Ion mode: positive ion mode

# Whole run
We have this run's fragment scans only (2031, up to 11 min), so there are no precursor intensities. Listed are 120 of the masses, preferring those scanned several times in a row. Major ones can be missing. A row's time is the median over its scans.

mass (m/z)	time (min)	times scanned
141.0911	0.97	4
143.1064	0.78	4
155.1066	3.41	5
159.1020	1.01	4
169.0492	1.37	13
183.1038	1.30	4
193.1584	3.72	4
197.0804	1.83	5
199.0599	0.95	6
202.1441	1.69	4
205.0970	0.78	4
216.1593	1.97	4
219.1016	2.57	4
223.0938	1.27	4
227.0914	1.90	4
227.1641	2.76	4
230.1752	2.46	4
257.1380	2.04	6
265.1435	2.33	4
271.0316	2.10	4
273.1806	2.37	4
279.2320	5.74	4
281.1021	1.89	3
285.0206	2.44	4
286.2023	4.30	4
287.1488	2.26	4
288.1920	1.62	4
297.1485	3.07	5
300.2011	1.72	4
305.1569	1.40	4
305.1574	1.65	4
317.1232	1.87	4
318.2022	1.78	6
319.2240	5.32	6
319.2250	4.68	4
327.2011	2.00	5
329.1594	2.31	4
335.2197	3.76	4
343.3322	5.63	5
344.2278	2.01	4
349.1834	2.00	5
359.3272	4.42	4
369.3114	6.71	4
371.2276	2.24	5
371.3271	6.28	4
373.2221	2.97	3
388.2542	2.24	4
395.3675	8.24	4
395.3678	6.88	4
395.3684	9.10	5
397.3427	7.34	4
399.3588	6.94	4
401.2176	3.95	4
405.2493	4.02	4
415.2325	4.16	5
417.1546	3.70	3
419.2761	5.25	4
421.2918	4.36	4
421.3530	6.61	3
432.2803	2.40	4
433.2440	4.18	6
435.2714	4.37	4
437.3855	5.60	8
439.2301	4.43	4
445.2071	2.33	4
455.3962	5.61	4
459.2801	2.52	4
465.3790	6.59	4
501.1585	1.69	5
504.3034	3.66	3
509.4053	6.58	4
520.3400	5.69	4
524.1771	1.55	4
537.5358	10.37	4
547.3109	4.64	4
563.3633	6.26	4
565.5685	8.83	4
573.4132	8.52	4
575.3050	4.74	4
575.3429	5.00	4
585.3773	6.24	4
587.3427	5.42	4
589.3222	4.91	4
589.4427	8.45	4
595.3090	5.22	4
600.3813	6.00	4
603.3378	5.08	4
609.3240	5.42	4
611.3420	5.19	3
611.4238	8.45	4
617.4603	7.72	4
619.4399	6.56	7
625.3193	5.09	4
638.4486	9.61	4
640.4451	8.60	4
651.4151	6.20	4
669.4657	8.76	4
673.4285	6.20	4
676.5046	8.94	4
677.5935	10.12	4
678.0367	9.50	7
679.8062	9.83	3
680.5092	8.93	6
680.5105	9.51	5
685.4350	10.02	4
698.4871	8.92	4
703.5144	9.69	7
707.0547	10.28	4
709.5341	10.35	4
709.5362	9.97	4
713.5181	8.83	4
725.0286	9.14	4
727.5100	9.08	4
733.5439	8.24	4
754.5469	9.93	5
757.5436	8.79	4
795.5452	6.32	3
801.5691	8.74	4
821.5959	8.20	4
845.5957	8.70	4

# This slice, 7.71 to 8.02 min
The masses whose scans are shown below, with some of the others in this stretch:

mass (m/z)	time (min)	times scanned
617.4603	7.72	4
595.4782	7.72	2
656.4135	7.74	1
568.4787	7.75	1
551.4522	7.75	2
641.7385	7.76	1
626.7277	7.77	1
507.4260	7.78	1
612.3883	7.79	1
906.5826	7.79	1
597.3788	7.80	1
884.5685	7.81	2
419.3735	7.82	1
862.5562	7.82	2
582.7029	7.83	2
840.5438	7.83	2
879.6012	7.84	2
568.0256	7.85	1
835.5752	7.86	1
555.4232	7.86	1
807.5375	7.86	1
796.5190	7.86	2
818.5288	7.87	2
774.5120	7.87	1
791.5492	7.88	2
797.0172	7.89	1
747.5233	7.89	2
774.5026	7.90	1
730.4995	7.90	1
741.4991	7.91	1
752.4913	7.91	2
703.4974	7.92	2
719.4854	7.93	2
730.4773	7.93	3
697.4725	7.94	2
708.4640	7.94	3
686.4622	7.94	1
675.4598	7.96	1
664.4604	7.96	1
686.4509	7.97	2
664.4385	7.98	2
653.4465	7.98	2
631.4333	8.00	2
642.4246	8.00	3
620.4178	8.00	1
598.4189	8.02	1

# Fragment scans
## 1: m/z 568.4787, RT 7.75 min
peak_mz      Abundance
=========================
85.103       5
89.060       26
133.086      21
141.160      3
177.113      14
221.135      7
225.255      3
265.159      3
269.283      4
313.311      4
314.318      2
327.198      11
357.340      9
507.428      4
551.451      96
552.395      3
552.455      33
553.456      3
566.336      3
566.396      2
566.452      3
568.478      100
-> Tentatively CCCCCCCCCCCCCCCCOCCOCCOCCOCCOCCOCCOCCO or a related isomer (C30H62O8, [M+NH4]+). (p = 0.65).
Assigned peaks:
m/z 269.283 C18H37O+
m/z 551.451 C30H63O8+ (loss of NH3)
m/z 568.478 C30H66NO8+ (precursor)

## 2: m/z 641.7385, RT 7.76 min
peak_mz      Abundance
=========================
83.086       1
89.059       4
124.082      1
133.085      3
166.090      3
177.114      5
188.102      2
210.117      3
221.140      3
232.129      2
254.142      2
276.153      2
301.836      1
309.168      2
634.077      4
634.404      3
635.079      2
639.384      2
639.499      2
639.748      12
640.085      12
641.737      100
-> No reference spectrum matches. No confident formula. Low-mass fragments fit 89.059 C4H9O2+, 83.086 C6H11+. Possible markers: 89.059 (polyethylene glycol unit).

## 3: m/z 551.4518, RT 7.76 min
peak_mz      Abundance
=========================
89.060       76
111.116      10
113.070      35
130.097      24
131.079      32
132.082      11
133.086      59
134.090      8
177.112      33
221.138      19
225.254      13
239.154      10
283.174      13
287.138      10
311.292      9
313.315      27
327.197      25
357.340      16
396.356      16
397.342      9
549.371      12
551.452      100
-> Appears at about the same time as scan 1, and together they fit one molecule, C30H62O8, as [M+NH4]+ there and [M+H]+ here. So this ion is probably C30H63O8+.

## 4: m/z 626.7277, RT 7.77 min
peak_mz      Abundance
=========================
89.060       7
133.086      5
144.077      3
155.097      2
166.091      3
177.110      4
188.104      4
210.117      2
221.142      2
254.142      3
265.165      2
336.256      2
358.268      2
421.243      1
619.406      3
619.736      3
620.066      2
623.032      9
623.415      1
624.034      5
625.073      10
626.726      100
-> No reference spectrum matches. No confident formula. Low-mass fragments fit 144.077 C5H10N3O2+, 133.086 C6H13O3+, 89.060 C4H9O2+. Possible markers: 133.086 (polyethylene glycol unit), 89.060 (polyethylene glycol unit).

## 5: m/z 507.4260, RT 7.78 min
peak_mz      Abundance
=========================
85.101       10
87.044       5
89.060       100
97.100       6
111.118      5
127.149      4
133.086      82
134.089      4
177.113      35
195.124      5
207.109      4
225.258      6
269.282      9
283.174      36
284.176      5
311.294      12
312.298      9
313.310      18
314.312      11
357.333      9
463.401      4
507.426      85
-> Ion C28H59O7+, likely [M+H]+ of C28H58O7; structure open. (p = 0.94).
Possible structures for C28H58O7 [M+H]+ (probability):
CCCCCCCCCCCCCCCCOCCOCCOCCOCCOCCOCCO 0.38
something else 0.62
Assigned peaks:
m/z 85.101 C6H13+
m/z 87.044 C4H7O2+
m/z 127.149 C9H19+
m/z 225.258 C16H33+
m/z 269.282 C18H37O+
m/z 283.174 C12H27O7+
m/z 313.310 C20H41O2+
m/z 463.401 C26H55O6+ (loss of C2H4O)
m/z 507.426 C28H59O7+ (precursor)

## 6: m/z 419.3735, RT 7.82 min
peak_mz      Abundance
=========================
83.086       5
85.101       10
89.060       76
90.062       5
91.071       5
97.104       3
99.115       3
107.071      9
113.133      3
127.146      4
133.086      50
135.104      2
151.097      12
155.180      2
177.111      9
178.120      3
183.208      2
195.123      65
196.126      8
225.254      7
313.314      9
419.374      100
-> Likely 2-[2-[2-(2-hexadecoxyethoxy)ethoxy]ethoxy]ethanol, CCCCCCCCCCCCCCCCOCCOCCOCCOCCO or a close isomer (C24H50O5, [M+H]+). (p = 0.73).
Assigned peaks:
m/z 83.086 C6H11+
m/z 85.101 C6H13+
m/z 107.071 C4H11O3+
m/z 113.133 C8H17+
m/z 151.097 C6H15O4+
m/z 195.123 C8H19O5+
m/z 419.374 C24H51O5+ (precursor)

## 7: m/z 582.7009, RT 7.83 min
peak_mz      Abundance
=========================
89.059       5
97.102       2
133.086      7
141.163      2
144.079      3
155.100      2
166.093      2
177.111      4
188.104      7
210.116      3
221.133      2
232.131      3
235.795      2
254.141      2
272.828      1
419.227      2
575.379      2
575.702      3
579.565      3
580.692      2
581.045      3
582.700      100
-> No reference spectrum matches. No confident formula. Low-mass fragments fit 141.163 C10H21+, 97.102 C7H13+, 89.059 C4H9O2+. Possible markers: 89.059 (polyethylene glycol unit).

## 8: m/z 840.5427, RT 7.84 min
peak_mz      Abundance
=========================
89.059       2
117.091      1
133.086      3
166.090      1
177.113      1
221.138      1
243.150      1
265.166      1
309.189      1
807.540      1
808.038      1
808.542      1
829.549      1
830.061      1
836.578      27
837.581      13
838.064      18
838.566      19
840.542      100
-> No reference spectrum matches. No confident formula. Low-mass fragments fit 133.086 C6H13O3+, 89.059 C4H9O2+.

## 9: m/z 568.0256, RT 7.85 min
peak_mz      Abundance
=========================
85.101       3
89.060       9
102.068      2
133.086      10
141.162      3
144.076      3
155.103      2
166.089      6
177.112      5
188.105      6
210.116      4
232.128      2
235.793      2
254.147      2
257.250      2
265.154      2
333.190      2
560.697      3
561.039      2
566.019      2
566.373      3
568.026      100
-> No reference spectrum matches. No confident formula. Low-mass fragments fit 144.076 C5H10N3O2+, 89.060 C4H9O2+, 85.101 C6H13+. Possible markers: 89.060 (polyethylene glycol unit).

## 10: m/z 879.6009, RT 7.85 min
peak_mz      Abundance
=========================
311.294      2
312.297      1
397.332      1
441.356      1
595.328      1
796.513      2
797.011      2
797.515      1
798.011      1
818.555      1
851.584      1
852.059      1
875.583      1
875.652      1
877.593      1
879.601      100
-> Ion formula probably C44H88NaO15+. Another ion of the same compound would help confirm this.

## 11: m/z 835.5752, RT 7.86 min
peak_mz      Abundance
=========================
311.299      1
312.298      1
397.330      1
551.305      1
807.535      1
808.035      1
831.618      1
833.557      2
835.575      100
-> Ion formula probably C42H84NaO14+. Another ion of the same compound would help confirm this.

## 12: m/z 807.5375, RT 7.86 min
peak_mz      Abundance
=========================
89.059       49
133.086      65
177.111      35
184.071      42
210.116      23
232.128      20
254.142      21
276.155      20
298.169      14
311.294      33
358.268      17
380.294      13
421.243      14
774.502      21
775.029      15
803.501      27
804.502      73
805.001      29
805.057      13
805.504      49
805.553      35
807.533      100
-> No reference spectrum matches. No confident formula. Low-mass fragments fit 133.086 C6H13O3+, 89.059 C4H9O2+. Possible markers: 133.086 (polyethylene glycol unit), 89.059 (polyethylene glycol unit).

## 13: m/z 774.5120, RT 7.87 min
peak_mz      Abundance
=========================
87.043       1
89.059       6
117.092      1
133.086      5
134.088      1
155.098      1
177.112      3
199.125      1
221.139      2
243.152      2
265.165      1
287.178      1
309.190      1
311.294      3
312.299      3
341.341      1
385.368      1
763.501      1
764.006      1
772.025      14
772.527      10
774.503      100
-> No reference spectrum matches. No confident formula. Low-mass fragments fit 133.086 C6H13O3+, 89.059 C4H9O2+, 87.043 C4H7O2+. Possible markers: 133.086 (polyethylene glycol unit), 89.059 (polyethylene glycol unit).

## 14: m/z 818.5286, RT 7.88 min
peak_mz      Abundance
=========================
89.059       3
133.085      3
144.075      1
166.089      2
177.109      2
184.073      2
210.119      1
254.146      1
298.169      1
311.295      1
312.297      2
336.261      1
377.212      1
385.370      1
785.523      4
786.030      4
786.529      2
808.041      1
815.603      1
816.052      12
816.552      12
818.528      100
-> Ion formula probably C46H77NO9P+. A better scan would help confirm this.

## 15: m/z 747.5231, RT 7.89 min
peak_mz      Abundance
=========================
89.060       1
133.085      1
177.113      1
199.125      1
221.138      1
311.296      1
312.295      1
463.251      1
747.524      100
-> Ion formula probably C38H76NaO12+. (p = 0.57).
Possible structures for C38H76O12 [M+Na]+ (probability):
CCCCCCCCCCCCCCCCCC(=O)OCCOCCOCCOCCOCCOCCOCCOCCOCCOCCO 0.51
something else 0.49
Assigned peaks:
m/z 89.060 C4H9O2+
m/z 133.085 C6H13O3+
m/z 177.113 C8H17O4+
m/z 221.138 C10H21O5+
m/z 463.251 C20H40NaO10+
m/z 747.524 C38H76NaO12+ (precursor)

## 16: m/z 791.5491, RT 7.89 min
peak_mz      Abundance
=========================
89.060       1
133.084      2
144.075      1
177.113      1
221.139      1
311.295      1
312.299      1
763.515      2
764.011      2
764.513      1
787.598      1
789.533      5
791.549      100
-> Ion formula probably C40H80NaO13+.

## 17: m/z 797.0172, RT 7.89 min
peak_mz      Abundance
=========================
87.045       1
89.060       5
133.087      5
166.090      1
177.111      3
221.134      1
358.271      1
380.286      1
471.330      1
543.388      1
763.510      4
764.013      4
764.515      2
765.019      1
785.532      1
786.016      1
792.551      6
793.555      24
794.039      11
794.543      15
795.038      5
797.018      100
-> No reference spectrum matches. No confident formula. Low-mass fragments fit 133.087 C6H13O3+, 89.060 C4H9O2+. Possible markers: 133.087 (polyethylene glycol unit), 89.060 (polyethylene glycol unit).

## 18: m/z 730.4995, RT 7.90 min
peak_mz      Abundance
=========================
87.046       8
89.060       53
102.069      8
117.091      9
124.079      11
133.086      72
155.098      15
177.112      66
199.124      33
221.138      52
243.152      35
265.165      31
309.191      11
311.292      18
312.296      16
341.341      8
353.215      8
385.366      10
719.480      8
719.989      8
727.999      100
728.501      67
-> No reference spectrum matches. No confident formula. Low-mass fragments fit 133.086 C6H13O3+, 89.060 C4H9O2+. Possible markers: 133.086 (polyethylene glycol unit), 89.060 (polyethylene glycol unit).

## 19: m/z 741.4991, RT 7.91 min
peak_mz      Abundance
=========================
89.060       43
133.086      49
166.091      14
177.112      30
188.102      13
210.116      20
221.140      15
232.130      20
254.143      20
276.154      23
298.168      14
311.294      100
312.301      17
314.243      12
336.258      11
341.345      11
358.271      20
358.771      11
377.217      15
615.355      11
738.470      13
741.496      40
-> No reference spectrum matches. No confident formula. Low-mass fragments fit 133.086 C6H13O3+, 89.060 C4H9O2+. Possible markers: 133.086 (polyethylene glycol unit), 89.060 (polyethylene glycol unit).

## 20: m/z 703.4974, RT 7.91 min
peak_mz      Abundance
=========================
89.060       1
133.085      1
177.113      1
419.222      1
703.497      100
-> Ion C36H72NaO11+, likely [M+Na]+ of C36H72O11; structure open. (p = 0.80). Class: Fatty Acyls. A better scan would help confirm this.
Possible structures for C36H72O11 [M+Na]+ (probability):
CCCCCCCCCCCCCCCCCC(=O)OCCOCCOCCOCCOCCOCCOCCOCCOCCO 0.35
something else 0.65
Assigned peaks:
m/z 89.060 C4H9O2+
m/z 133.085 C6H13O3+
m/z 177.113 C8H17O4+
m/z 703.497 C36H72NaO11+ (precursor)

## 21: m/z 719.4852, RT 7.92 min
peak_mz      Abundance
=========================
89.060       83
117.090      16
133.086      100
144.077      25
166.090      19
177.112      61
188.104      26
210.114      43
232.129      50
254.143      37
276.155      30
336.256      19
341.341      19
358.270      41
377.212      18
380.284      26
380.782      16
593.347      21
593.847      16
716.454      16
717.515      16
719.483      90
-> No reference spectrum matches. No confident formula. Low-mass fragments fit 144.077 C5H10N3O2+, 89.060 C4H9O2+. Possible markers: 89.060 (polyethylene glycol unit).

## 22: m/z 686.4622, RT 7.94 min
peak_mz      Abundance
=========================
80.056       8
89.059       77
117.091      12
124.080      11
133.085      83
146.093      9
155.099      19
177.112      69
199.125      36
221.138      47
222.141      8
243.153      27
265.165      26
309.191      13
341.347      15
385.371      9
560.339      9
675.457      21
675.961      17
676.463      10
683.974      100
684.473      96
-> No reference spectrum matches. No confident formula. Low-mass fragments fit 117.091 C6H13O2+, 89.059 C4H9O2+. Possible markers: 89.059 (polyethylene glycol unit).

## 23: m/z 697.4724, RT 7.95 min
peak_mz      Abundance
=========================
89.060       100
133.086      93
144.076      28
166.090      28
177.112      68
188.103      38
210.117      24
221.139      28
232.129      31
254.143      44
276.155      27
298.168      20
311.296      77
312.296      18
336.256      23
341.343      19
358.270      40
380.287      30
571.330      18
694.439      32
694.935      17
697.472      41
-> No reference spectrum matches. No confident formula. Low-mass fragments fit 144.076 C5H10N3O2+, 89.060 C4H9O2+. Possible markers: 89.060 (polyethylene glycol unit).

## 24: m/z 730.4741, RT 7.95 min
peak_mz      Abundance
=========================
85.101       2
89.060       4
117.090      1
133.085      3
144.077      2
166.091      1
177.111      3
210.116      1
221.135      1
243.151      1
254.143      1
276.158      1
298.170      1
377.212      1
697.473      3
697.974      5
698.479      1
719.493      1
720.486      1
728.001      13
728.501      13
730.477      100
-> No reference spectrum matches. No confident formula. Low-mass fragments fit 144.077 C5H10N3O2+, 89.060 C4H9O2+, 85.101 C6H13+. Possible markers: 89.060 (polyethylene glycol unit).

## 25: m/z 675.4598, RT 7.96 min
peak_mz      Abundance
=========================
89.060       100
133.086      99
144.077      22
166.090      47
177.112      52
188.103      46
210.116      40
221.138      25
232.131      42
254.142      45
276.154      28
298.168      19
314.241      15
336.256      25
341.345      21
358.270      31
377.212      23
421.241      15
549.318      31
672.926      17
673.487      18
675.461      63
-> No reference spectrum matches. No confident formula. Low-mass fragments fit 89.060 C4H9O2+. Possible markers: 89.060 (polyethylene glycol unit).

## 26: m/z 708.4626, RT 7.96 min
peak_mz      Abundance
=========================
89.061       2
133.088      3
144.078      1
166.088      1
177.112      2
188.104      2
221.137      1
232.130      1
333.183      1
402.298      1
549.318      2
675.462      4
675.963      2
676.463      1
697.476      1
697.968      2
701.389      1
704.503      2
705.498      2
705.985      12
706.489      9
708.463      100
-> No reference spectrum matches. No confident formula.

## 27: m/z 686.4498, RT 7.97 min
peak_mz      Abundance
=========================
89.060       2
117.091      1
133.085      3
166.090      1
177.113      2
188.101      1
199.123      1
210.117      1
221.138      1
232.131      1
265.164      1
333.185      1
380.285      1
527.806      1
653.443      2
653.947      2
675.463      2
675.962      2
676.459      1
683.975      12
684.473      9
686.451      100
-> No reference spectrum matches. No confident formula. Low-mass fragments fit 117.091 C6H13O2+, 89.060 C4H9O2+. Possible markers: 89.060 (polyethylene glycol unit).

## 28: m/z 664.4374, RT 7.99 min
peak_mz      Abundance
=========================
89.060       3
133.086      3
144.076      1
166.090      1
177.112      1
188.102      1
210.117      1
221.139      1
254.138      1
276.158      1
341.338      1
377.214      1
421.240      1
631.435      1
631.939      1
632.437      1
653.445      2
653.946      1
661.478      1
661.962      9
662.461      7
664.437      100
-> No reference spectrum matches. No confident formula. Low-mass fragments fit 133.086 C6H13O3+, 89.060 C4H9O2+. Possible markers: 133.086 (polyethylene glycol unit), 89.060 (polyethylene glycol unit).

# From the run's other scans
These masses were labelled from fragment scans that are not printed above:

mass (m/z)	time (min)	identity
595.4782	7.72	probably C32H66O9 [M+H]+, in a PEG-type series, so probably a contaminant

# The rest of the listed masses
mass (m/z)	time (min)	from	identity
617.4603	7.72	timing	probably [M+Na]+ of the molecule that gives 595.4782 (C32H66O9), in a PEG-type series, so probably a contaminant
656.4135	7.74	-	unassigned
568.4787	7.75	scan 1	tentatively CCCCCCCCCCCCCCCCOCCOCCOCCOCCOCCOCCOCCO or an isomer, C30H62O8 [M+NH4]+, usually a lab contaminant
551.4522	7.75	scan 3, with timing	probably [M+H]+ of the molecule that gives 568.4787 (tentatively CCCCCCCCCCCCCCCCOCCOCCOCCOCCOCCOCCOCCO or an isomer), usually a lab contaminant
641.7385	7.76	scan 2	unassigned
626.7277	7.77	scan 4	unassigned
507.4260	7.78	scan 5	probably C28H58O7 [M+H]+, in a PEG-type series, so probably a contaminant
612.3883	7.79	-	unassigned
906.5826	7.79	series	likely a PEG-type polymer or detergent, in a series with steps of C2H4O
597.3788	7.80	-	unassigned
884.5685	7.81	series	likely a PEG-type polymer or detergent, in a series with steps of C2H4O
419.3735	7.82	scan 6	likely 2-[2-[2-(2-hexadecoxyethoxy)ethoxy]ethoxy]ethanol or an isomer, C24H50O5 [M+H]+, usually a lab contaminant
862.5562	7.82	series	likely a PEG-type polymer or detergent, in a series with steps of C2H4O
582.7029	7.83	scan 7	unassigned
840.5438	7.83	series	likely a PEG-type polymer or detergent, in a series with steps of C2H4O
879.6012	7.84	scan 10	tentatively C44H88NaO15+
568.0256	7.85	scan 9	unassigned
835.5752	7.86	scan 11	tentatively C42H84NaO14+
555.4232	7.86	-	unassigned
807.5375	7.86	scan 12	unassigned
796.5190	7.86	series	likely a PEG-type polymer or detergent, in a series with steps of C2H4O
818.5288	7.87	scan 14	tentatively C46H77NO9P+, in a PEG-type series, so probably a contaminant
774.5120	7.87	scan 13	unassigned
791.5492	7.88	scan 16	tentatively C40H80NaO13+
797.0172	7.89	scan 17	unassigned
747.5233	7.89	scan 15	tentatively C38H76NaO12+
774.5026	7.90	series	likely a PEG-type polymer or detergent, in a series with steps of C2H4O
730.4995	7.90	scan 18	unassigned
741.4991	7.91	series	likely a PEG-type polymer or detergent, in a series with steps of C2H4O
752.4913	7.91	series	likely a PEG-type polymer or detergent, in a series with steps of C2H4O
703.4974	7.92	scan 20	probably C36H72O11 [M+Na]+
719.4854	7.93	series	likely a PEG-type polymer or detergent, in a series with steps of C2H4O
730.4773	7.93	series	likely a PEG-type polymer or detergent, in a series with steps of C2H4O
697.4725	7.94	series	likely a PEG-type polymer or detergent, in a series with steps of C2H4O
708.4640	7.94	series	likely a PEG-type polymer or detergent, in a series with steps of C2H4O
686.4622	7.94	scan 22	unassigned
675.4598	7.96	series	likely a PEG-type polymer or detergent, in a series with steps of C2H4O
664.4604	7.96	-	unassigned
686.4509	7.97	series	likely a PEG-type polymer or detergent, in a series with steps of C2H4O
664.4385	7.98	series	likely a PEG-type polymer or detergent, in a series with steps of C2H4O
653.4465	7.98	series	likely a PEG-type polymer or detergent, in a series with steps of C2H4O
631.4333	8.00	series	likely a PEG-type polymer or detergent, in a series with steps of C2H4O
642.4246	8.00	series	likely a PEG-type polymer or detergent, in a series with steps of C2H4O
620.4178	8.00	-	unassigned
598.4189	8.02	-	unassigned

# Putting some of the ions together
- At 7.72 min, 2 masses probably come from one molecule, C32H66O9, in a PEG-type series, so probably a contaminant: 595.4782 [M+H]+ and 617.4603 [M+Na]+.
- At 7.75 min, 2 masses probably come from one molecule, tentatively CCCCCCCCCCCCCCCCOCCOCCOCCOCCOCCOCCOCCO or an isomer (C30H62O8), usually a lab contaminant: 568.4787 [M+NH4]+ and 551.4522 [M+H]+.